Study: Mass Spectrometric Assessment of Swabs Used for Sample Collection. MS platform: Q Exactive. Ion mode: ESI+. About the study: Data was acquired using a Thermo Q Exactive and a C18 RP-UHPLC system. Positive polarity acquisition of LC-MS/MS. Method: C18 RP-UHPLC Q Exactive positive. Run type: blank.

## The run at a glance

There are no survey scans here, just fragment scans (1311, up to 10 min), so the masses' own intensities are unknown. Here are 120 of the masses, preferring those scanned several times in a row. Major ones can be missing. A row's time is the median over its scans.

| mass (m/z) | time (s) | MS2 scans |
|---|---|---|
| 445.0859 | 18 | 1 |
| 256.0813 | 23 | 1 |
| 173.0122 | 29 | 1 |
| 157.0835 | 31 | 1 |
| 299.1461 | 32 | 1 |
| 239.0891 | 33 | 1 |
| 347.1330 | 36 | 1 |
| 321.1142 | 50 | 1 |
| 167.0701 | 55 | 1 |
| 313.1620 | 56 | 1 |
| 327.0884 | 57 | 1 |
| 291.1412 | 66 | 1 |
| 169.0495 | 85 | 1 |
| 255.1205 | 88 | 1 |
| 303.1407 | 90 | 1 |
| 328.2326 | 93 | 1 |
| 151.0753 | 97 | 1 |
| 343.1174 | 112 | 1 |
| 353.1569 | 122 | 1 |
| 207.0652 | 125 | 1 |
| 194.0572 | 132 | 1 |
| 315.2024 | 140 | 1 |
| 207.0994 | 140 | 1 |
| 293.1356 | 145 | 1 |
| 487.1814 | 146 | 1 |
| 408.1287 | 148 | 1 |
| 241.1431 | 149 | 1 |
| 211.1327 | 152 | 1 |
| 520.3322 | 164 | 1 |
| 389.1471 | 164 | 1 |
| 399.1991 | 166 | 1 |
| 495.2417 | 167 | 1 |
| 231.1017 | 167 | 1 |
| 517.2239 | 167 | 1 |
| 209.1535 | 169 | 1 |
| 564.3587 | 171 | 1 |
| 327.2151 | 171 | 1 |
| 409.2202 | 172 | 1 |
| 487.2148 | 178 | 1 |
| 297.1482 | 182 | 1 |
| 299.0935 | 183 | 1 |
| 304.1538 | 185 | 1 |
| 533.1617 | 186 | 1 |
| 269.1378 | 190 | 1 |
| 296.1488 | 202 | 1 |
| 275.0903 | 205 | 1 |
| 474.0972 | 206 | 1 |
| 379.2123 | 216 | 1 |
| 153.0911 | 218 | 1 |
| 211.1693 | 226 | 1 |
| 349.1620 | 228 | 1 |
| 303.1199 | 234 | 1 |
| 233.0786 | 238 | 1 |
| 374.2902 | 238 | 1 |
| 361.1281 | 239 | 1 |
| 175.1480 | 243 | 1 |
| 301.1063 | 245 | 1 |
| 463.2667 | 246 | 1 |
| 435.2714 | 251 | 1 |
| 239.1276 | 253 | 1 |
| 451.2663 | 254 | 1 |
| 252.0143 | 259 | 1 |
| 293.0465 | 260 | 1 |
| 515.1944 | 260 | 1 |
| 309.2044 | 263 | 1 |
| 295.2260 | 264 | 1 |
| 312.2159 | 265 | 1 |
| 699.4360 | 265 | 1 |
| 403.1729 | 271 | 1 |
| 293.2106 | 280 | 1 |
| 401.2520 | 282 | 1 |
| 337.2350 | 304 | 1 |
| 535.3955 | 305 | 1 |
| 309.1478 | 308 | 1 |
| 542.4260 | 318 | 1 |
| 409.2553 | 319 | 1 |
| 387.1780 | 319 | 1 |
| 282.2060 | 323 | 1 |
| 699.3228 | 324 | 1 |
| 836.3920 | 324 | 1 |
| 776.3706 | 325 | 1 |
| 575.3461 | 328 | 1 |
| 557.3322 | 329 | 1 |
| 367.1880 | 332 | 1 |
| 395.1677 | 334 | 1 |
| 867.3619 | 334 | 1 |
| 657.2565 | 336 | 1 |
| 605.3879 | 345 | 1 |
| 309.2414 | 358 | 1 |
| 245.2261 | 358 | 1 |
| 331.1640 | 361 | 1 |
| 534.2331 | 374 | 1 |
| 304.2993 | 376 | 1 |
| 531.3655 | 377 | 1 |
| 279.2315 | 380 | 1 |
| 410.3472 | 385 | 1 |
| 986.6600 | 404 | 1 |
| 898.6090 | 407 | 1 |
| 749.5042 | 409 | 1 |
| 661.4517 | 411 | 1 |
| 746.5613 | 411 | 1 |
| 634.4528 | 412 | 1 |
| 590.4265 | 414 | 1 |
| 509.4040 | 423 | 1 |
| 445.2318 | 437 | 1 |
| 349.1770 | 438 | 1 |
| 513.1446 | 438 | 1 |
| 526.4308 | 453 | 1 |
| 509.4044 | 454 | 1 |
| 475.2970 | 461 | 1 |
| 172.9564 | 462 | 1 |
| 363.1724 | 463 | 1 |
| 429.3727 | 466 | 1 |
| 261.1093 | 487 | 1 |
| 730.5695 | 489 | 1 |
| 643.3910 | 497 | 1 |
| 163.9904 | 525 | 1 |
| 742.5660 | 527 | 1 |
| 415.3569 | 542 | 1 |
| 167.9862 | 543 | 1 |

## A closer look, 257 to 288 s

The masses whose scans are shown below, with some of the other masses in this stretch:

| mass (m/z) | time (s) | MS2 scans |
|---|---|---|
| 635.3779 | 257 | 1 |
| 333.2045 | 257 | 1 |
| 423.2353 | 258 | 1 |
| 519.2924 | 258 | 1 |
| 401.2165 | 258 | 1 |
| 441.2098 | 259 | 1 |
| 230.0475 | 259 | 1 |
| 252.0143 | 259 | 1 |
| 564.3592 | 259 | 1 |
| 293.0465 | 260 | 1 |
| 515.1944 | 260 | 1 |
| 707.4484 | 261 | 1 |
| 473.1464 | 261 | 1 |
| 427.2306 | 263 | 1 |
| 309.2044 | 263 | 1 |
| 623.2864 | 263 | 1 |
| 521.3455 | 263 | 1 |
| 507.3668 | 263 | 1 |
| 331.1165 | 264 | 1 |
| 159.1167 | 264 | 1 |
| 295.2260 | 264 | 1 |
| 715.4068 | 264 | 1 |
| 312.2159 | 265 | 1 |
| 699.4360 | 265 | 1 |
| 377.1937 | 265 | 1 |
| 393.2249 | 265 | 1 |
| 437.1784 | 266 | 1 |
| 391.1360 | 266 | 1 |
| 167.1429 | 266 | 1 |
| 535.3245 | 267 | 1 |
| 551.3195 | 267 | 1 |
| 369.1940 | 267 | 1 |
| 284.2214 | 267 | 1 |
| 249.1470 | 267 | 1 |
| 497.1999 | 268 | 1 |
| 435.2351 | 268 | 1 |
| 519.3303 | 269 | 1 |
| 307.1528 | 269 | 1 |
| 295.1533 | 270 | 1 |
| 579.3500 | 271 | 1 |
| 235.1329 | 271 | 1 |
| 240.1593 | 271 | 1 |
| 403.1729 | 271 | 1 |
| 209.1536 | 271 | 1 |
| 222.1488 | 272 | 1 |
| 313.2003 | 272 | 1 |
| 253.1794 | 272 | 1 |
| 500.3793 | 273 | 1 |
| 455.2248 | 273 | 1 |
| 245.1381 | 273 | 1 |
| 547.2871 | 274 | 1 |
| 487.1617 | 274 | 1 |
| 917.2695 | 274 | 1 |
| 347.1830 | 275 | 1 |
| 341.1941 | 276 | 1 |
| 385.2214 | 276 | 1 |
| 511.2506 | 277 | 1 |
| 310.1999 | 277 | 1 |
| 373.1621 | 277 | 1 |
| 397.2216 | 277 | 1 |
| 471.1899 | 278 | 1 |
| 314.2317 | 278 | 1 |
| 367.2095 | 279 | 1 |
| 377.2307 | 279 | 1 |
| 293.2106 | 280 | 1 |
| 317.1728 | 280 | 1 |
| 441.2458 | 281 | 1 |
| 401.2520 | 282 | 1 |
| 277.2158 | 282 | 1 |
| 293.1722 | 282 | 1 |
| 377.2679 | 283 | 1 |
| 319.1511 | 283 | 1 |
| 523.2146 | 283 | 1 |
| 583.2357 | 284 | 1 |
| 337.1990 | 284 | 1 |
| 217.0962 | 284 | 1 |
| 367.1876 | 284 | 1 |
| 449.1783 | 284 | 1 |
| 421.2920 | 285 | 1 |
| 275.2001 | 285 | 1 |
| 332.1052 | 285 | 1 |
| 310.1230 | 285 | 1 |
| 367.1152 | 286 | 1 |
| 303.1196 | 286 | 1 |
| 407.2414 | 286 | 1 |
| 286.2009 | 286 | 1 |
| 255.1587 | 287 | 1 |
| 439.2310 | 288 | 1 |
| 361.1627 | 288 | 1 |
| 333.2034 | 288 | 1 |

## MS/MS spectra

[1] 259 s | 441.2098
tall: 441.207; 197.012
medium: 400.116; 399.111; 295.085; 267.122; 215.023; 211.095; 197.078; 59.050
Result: Low-mass fragments fit 59.050 C3H7O+. No confident formula. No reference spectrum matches.

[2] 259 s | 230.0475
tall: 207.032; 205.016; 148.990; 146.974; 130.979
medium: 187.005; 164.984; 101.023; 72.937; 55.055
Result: Low-mass fragments fit 101.023 C4H5O3+, 55.055 C4H7+. No confident formula. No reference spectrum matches.

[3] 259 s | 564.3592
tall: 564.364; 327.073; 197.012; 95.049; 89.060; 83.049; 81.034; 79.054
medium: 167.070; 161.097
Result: Low-mass fragments fit 95.049 C6H7O+, 89.060 C4H9O2+, 83.049 C5H7O+, 81.034 C5H5O+, 79.054 C6H7+. Commonly read as 89.060 (polyethylene glycol unit), though other structures fit. No confident formula. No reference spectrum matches.

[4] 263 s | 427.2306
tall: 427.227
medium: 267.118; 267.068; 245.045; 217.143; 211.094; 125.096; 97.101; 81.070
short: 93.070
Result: Low-mass fragments fit 97.101 C7H13+, 93.070 C7H9+, 81.070 C6H9+. No confident formula. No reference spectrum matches.

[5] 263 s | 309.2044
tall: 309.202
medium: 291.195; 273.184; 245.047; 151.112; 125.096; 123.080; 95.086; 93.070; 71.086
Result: Precursor loses H2O to 291.195, 2 H2O to 273.184. Low-mass fragments fit 151.112 C10H15O+, 125.096 C8H13O+, 123.080 C8H11O+, 95.086 C7H11+, 93.070 C7H9+, 71.086 C5H11+. No confident formula. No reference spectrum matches.

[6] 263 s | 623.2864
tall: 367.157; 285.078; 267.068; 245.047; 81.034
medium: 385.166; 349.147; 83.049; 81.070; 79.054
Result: Low-mass fragments fit 83.049 C5H7O+, 81.070 C6H9+, 81.034 C5H5O+, 79.054 C6H7+. No confident formula. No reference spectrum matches.

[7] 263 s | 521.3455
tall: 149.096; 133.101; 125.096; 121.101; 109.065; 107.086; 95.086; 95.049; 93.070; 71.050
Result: Low-mass fragments fit 149.096 C10H13O+, 133.101 C10H13+, 125.096 C8H13O+, 121.101 C9H13+, 109.065 C7H9O+, 107.086 C8H11+, 95.086 C7H11+, 95.049 C6H7O+, 93.070 C7H9+, 71.050 C4H7O+. No confident formula. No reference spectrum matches.

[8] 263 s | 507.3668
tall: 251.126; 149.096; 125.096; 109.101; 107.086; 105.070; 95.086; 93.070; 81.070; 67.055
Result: Likely formula C30H50O6 ([M+H]+, ion C30H51O6+). This scan alone may not settle the call.
Assigned peaks: m/z 67.055 C5H7+; m/z 81.070 C6H9+; m/z 93.070 C7H9+; m/z 95.086 C7H11+; m/z 105.070 C8H9+; m/z 107.086 C8H11+; m/z 109.101 C8H13+; m/z 125.096 C8H13O+; m/z 149.096 C10H13O+

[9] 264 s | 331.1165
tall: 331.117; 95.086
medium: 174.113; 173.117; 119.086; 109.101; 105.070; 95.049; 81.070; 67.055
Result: Best ion formula, uncertain: C18H19O6+. This scan alone may not settle the call.
Assigned peaks: m/z 67.055 C5H7+; m/z 81.070 C6H9+; m/z 95.049 C6H7O+; m/z 95.086 C7H11+; m/z 105.070 C8H9+; m/z 109.101 C8H13+; m/z 119.086 C9H11+; m/z 331.117 C18H19O6+ precursor

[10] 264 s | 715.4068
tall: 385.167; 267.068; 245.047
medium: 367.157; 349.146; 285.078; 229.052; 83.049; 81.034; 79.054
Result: Low-mass fragments fit 83.049 C5H7O+, 81.034 C5H5O+, 79.054 C6H7+. No confident formula. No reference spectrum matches.

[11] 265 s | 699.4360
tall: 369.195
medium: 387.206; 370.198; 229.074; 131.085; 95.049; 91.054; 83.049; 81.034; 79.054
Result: Low-mass fragments fit 131.085 C10H11+, 95.049 C6H7O+, 91.054 C7H7+, 83.049 C5H7O+, 81.034 C5H5O+, 79.054 C6H7+. Candidate ion formulas, none certain: C43H59N2O6+, score 0.13. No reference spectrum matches.

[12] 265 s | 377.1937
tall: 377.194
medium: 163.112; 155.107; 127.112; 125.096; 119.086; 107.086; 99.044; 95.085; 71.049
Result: Best ion formula, uncertain: C19H30NaO6+. This ion alone may not settle the call.
Assigned peaks: m/z 71.049 C4H7O+; m/z 95.085 C7H11+; m/z 99.044 C5H7O2+; m/z 107.086 C8H11+; m/z 119.086 C9H11+; m/z 125.096 C8H13O+; m/z 127.112 C8H15O+; m/z 155.107 C9H15O2+; m/z 163.112 C11H15O+; m/z 377.194 C19H30NaO6+ precursor

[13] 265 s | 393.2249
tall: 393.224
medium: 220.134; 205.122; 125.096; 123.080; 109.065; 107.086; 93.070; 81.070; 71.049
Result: Best ion formula, uncertain: C20H34NaO6+. This ion alone may not settle the call.
Assigned peaks: m/z 71.049 C4H7O+; m/z 81.070 C6H9+; m/z 93.070 C7H9+; m/z 107.086 C8H11+; m/z 109.065 C7H9O+; m/z 123.080 C8H11O+; m/z 125.096 C8H13O+; m/z 205.122 C13H17O2+; m/z 393.224 C20H34NaO6+ precursor

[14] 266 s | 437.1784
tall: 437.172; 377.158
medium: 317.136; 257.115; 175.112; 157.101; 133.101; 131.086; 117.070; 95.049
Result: Precursor loses C2H4O2 to 377.158, C6H12O6 to 257.115. Low-mass fragments fit 157.101 C12H13+, 133.101 C10H13+, 131.086 C10H11+, 117.070 C9H9+, 95.049 C6H7O+. Candidate ion formulas, none certain: C20H30NaO9+, score 0.18. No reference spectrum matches.

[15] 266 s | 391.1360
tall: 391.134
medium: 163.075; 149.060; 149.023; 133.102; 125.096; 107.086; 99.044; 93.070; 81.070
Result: Low-mass fragments fit 133.102 C10H13+, 125.096 C8H13O+, 107.086 C8H11+, 99.044 C5H7O2+, 93.070 C7H9+, 81.070 C6H9+. Candidate ion formulas, none certain: C18H24NaO8+, score 0.29; C24H23O3S+, score 0.16. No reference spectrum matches.

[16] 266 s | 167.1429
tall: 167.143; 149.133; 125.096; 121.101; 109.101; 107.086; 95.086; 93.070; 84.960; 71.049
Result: Likely formula C11H18O ([M+H]+, ion C11H19O+).
Assigned peaks: m/z 71.049 C4H7O+; m/z 93.070 C7H9+; m/z 95.086 C7H11+; m/z 107.086 C8H11+; m/z 109.101 C8H13+; m/z 121.101 C9H13+; m/z 125.096 C8H13O+; m/z 149.133 C11H17+; m/z 167.143 C11H19O+ precursor

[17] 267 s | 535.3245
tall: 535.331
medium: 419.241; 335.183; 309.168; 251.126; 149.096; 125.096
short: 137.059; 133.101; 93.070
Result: Low-mass fragments fit 149.096 C10H13O+, 133.101 C10H13+, 125.096 C8H13O+, 93.070 C7H9+. No confident formula. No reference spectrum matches.

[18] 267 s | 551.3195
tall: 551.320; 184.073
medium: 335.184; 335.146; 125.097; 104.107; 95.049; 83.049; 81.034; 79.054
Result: Low-mass fragments fit 125.097 C8H13O+, 104.107 C5H14NO+, 95.049 C6H7O+, 83.049 C5H7O+, 81.034 C5H5O+, 79.054 C6H7+. Commonly read as 104.107 (choline), though other structures fit. No confident formula. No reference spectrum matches.

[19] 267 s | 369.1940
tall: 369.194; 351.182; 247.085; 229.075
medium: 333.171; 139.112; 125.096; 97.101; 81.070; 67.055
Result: Low-mass fragments fit 139.112 C9H15O+, 125.096 C8H13O+, 97.101 C7H13+, 81.070 C6H9+, 67.055 C5H7+. Candidate ion formulas, none certain: C19H30ClN2O3+, score 0.11. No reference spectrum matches.

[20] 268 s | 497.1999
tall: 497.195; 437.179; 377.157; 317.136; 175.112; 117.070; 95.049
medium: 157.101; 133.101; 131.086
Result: Precursor loses C2H4O2 to 437.179, C6H12O6 to 317.136. Low-mass fragments fit 157.101 C12H13+, 133.101 C10H13+, 131.086 C10H11+, 117.070 C9H9+, 95.049 C6H7O+. Candidate ion formulas, none certain: C22H34NaO11+, score 0.20. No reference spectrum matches.

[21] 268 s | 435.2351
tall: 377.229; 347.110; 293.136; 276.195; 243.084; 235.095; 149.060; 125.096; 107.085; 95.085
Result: Best ion formula, uncertain: C22H36NaO7+.
Assigned peaks: m/z 95.085 C7H11+; m/z 107.085 C8H11+; m/z 125.096 C8H13O+; m/z 149.060 C9H9O2+; m/z 235.095 C11H16NaO4+; m/z 243.084 C9H16NaO6+; m/z 293.136 C14H22NaO5+; m/z 377.229 C20H34NaO5+

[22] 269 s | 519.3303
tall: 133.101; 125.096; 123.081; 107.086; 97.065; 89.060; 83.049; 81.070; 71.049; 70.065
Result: Low-mass fragments fit 133.101 C10H13+, 125.096 C8H13O+, 123.081 C8H11O+, 107.086 C8H11+, 97.065 C6H9O+, 89.060 C4H9O2+, 83.049 C5H7O+, 81.070 C6H9+, 71.049 C4H7O+, 70.065 C4H8N+. Commonly read as 89.060 (polyethylene glycol unit), 70.065 (proline immonium), though other structures fit. No confident formula. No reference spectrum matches.

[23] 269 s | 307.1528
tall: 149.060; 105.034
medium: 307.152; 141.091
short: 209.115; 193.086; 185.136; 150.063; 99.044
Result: Best ion formula, uncertain: C17H23O5+. This spectrum alone may not be enough to confirm it.
Assigned peaks: m/z 105.034 C7H5O+; m/z 141.091 C8H13O2+; m/z 149.060 C9H9O2+; m/z 307.152 C17H23O5+ precursor

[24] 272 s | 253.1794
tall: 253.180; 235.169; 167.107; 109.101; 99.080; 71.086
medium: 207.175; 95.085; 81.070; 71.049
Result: Ion formula C15H25O3+; adduct and structure open.
Assigned peaks: m/z 71.049 C4H7O+; m/z 71.086 C5H11+; m/z 81.070 C6H9+; m/z 95.085 C7H11+; m/z 99.080 C6H11O+; m/z 109.101 C8H13+; m/z 167.107 C10H15O2+; m/z 207.175 C14H23O+; m/z 235.169 C15H23O2+; m/z 253.180 C15H25O3+ precursor

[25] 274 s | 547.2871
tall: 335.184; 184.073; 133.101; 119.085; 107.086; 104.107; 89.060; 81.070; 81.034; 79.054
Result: Low-mass fragments fit 133.101 C10H13+, 119.085 C9H11+, 107.086 C8H11+, 104.107 C5H14NO+, 89.060 C4H9O2+, 81.070 C6H9+, 81.034 C5H5O+, 79.054 C6H7+. Commonly read as 104.107 (choline), 89.060 (polyethylene glycol unit), though other structures fit. No confident formula. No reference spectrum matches.

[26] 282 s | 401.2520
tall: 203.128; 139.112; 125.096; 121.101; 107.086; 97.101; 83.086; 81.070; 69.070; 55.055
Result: Likely formula C21H36O7 ([M+H]+, ion C21H37O7+).
Assigned peaks: m/z 55.055 C4H7+; m/z 69.070 C5H9+; m/z 81.070 C6H9+; m/z 83.086 C6H11+; m/z 97.101 C7H13+; m/z 107.086 C8H11+; m/z 121.101 C9H13+; m/z 125.096 C8H13O+; m/z 139.112 C9H15O+; m/z 203.128 C10H19O4+
Possible structures for C21H36O7 [M+H]+ (probability): Bonactin, CCC(O)CC1CCC(C(C)C(=O)OC(C)CC2CCC(C(C)C(=O)O)O2)O1 10%; other 90%

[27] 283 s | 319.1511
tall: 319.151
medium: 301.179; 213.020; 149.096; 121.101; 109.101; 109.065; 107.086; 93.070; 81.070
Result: Best ion formula, uncertain: C16H24NaO5+.
Assigned peaks: m/z 81.070 C6H9+; m/z 93.070 C7H9+; m/z 107.086 C8H11+; m/z 109.065 C7H9O+; m/z 109.101 C8H13+; m/z 121.101 C9H13+; m/z 149.096 C10H13O+; m/z 319.151 C16H24NaO5+ precursor

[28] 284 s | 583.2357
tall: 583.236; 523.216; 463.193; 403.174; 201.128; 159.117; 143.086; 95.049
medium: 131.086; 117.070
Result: Best ion formula, uncertain: C26H40NaO13+.
Assigned peaks: m/z 95.049 C6H7O+; m/z 117.070 C9H9+; m/z 131.086 C10H11+; m/z 143.086 C11H11+; m/z 159.117 C12H15+; m/z 201.128 C14H17O+; m/z 403.174 C20H28NaO7+; m/z 463.193 C22H32NaO9+; m/z 523.216 C24H36NaO11+; m/z 583.236 C26H40NaO13+ precursor

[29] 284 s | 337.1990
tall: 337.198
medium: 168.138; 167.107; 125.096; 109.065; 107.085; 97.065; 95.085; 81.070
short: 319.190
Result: Precursor loses H2O to 319.190. Low-mass fragments fit 168.138 C10H18NO+, 125.096 C8H13O+, 109.065 C7H9O+, 107.085 C8H11+, 97.065 C6H9O+, 95.085 C7H11+, 81.070 C6H9+. No confident formula. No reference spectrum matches.

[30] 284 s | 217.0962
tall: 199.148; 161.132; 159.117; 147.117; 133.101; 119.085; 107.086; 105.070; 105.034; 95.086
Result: Low-mass fragments fit 133.101 C10H13+, 119.085 C9H11+, 107.086 C8H11+, 105.070 C8H9+, 95.086 C7H11+. No confident formula. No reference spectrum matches.

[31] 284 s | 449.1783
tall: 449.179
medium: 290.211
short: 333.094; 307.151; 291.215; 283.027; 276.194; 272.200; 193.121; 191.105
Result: No confident formula. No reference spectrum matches.

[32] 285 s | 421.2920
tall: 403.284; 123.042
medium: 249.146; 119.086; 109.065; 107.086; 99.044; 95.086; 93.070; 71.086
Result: Low-mass fragments fit 119.086 C9H11+, 109.065 C7H9O+, 107.086 C8H11+, 99.044 C5H7O2+, 95.086 C7H11+, 93.070 C7H9+, 71.086 C5H11+. No confident formula. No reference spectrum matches.

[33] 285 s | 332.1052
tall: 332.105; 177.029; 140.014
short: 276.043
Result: Best ion formula, uncertain: C12H24NNaO4PS+.
Assigned peaks: m/z 177.029 C4H11NaO4P+; m/z 332.105 C12H24NNaO4PS+ precursor

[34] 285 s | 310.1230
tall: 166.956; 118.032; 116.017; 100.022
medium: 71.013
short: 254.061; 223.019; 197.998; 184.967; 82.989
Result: Best ion formula, uncertain: C12H25NO4PS+.
Assigned peaks: m/z 82.989 H4O3P+; m/z 100.022 C4H6NS+; m/z 116.017 C4H6NOS+; m/z 118.032 C4H8NOS+; m/z 166.956 C3H4O4PS+; m/z 223.019 C7H12O4PS+
Possible structures for C12H24NO4PS [M+H]+ (probability): CCCCOP(=O)(OCCCC)SC=CC(=O)NC (in silico) 13%; other 87%

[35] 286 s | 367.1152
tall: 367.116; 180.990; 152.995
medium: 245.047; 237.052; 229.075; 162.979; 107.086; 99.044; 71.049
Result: Low-mass fragments fit 107.086 C8H11+, 99.044 C5H7O2+, 71.049 C4H7O+. No confident formula. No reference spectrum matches.

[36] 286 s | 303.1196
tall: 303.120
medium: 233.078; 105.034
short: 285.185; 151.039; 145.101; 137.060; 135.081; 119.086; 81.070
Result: Likely formula C15H20O5 ([M+Na]+, ion C15H20NaO5+).
Assigned peaks: m/z 81.070 C6H9+; m/z 105.034 C7H5O+; m/z 119.086 C9H11+; m/z 135.081 C9H11O+; m/z 137.060 C8H9O2+; m/z 145.101 C11H13+; m/z 151.039 C8H7O3+; m/z 233.078 C11H14NaO4+; m/z 303.120 C15H20NaO5+ precursor

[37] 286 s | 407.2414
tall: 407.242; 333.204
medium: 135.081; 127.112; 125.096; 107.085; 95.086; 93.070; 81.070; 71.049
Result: Low-mass fragments fit 135.081 C9H11O+, 127.112 C8H15O+, 125.096 C8H13O+, 107.085 C8H11+, 95.086 C7H11+, 93.070 C7H9+, 81.070 C6H9+, 71.049 C4H7O+. No confident formula. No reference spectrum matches.

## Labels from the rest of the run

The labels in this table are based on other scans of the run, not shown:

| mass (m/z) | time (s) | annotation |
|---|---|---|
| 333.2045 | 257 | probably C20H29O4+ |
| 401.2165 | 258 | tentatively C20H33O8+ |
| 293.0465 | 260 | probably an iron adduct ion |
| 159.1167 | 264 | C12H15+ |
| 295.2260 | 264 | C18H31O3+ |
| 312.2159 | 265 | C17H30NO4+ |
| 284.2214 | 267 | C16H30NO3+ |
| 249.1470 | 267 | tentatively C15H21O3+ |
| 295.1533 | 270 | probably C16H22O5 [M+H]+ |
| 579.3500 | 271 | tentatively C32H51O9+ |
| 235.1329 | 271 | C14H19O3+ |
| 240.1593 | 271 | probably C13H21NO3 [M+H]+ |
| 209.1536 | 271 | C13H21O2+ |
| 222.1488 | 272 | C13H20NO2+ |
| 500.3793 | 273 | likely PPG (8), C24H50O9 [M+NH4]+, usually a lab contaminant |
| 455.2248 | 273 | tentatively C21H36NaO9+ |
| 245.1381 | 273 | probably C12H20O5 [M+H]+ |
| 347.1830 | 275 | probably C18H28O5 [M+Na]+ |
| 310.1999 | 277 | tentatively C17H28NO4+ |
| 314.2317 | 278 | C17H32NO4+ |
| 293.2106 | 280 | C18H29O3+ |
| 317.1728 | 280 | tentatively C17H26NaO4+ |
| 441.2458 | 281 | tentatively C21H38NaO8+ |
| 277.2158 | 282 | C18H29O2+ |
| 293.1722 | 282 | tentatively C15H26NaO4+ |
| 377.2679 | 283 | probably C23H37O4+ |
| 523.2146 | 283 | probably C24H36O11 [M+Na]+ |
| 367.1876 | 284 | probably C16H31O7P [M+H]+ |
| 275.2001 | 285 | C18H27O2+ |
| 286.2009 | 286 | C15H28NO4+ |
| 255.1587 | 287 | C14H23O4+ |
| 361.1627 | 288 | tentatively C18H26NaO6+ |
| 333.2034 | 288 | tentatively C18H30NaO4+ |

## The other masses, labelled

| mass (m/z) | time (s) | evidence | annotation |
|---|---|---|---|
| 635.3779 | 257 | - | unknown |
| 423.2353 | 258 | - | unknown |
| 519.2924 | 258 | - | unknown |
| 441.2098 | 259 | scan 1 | unknown |
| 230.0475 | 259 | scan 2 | unknown |
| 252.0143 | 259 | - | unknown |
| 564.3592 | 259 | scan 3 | unknown |
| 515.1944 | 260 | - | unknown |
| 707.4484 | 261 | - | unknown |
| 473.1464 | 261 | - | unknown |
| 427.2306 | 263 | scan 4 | unknown |
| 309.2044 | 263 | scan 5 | unknown |
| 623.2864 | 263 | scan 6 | unknown |
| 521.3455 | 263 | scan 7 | unknown |
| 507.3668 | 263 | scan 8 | probably C30H50O6 [M+H]+ |
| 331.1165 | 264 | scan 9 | tentatively C18H19O6+ |
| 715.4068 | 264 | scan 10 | unknown |
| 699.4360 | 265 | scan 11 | unknown |
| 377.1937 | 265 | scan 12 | tentatively C19H30NaO6+ |
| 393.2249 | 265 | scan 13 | tentatively C20H34NaO6+ |
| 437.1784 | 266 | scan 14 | unknown |
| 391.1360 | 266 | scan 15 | unknown |
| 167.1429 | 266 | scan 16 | probably C11H18O [M+H]+ |
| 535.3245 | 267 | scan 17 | unknown |
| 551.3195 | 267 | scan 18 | unknown |
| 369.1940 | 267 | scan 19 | unknown |
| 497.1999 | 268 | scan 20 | unknown |
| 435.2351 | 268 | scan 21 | tentatively C22H36NaO7+ |
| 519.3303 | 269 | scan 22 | unknown |
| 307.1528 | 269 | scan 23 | tentatively C17H23O5+ |
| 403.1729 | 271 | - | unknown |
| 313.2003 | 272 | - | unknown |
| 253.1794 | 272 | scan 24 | C15H25O3+ |
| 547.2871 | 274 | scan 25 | unknown |
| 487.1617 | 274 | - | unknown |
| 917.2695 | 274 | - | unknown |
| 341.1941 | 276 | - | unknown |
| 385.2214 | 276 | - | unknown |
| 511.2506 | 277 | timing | probably [2M+Na]+ of the molecule that gives 245.1381 (C12H20O5) |
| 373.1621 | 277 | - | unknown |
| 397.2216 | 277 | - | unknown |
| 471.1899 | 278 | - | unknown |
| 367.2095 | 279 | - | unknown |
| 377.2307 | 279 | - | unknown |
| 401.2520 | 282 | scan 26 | probably C21H36O7 [M+H]+ |
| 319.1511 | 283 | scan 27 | tentatively C16H24NaO5+ |
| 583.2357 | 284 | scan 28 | tentatively C26H40NaO13+ |
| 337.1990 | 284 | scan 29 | unknown |
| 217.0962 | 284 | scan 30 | unknown |
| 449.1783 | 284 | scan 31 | unknown |
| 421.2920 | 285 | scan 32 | unknown |
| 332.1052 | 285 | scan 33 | tentatively C12H24NNaO4PS+ |
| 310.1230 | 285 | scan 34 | tentatively C12H25NO4PS+ |
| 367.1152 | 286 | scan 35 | unknown |
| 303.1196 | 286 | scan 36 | probably C15H20O5 [M+Na]+ |
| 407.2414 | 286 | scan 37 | unknown |
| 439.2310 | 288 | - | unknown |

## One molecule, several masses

- At 273 s, 2 masses probably come from one molecule, C12H20O5: 245.1381 [M+H]+ and 511.2506 [2M+Na]+.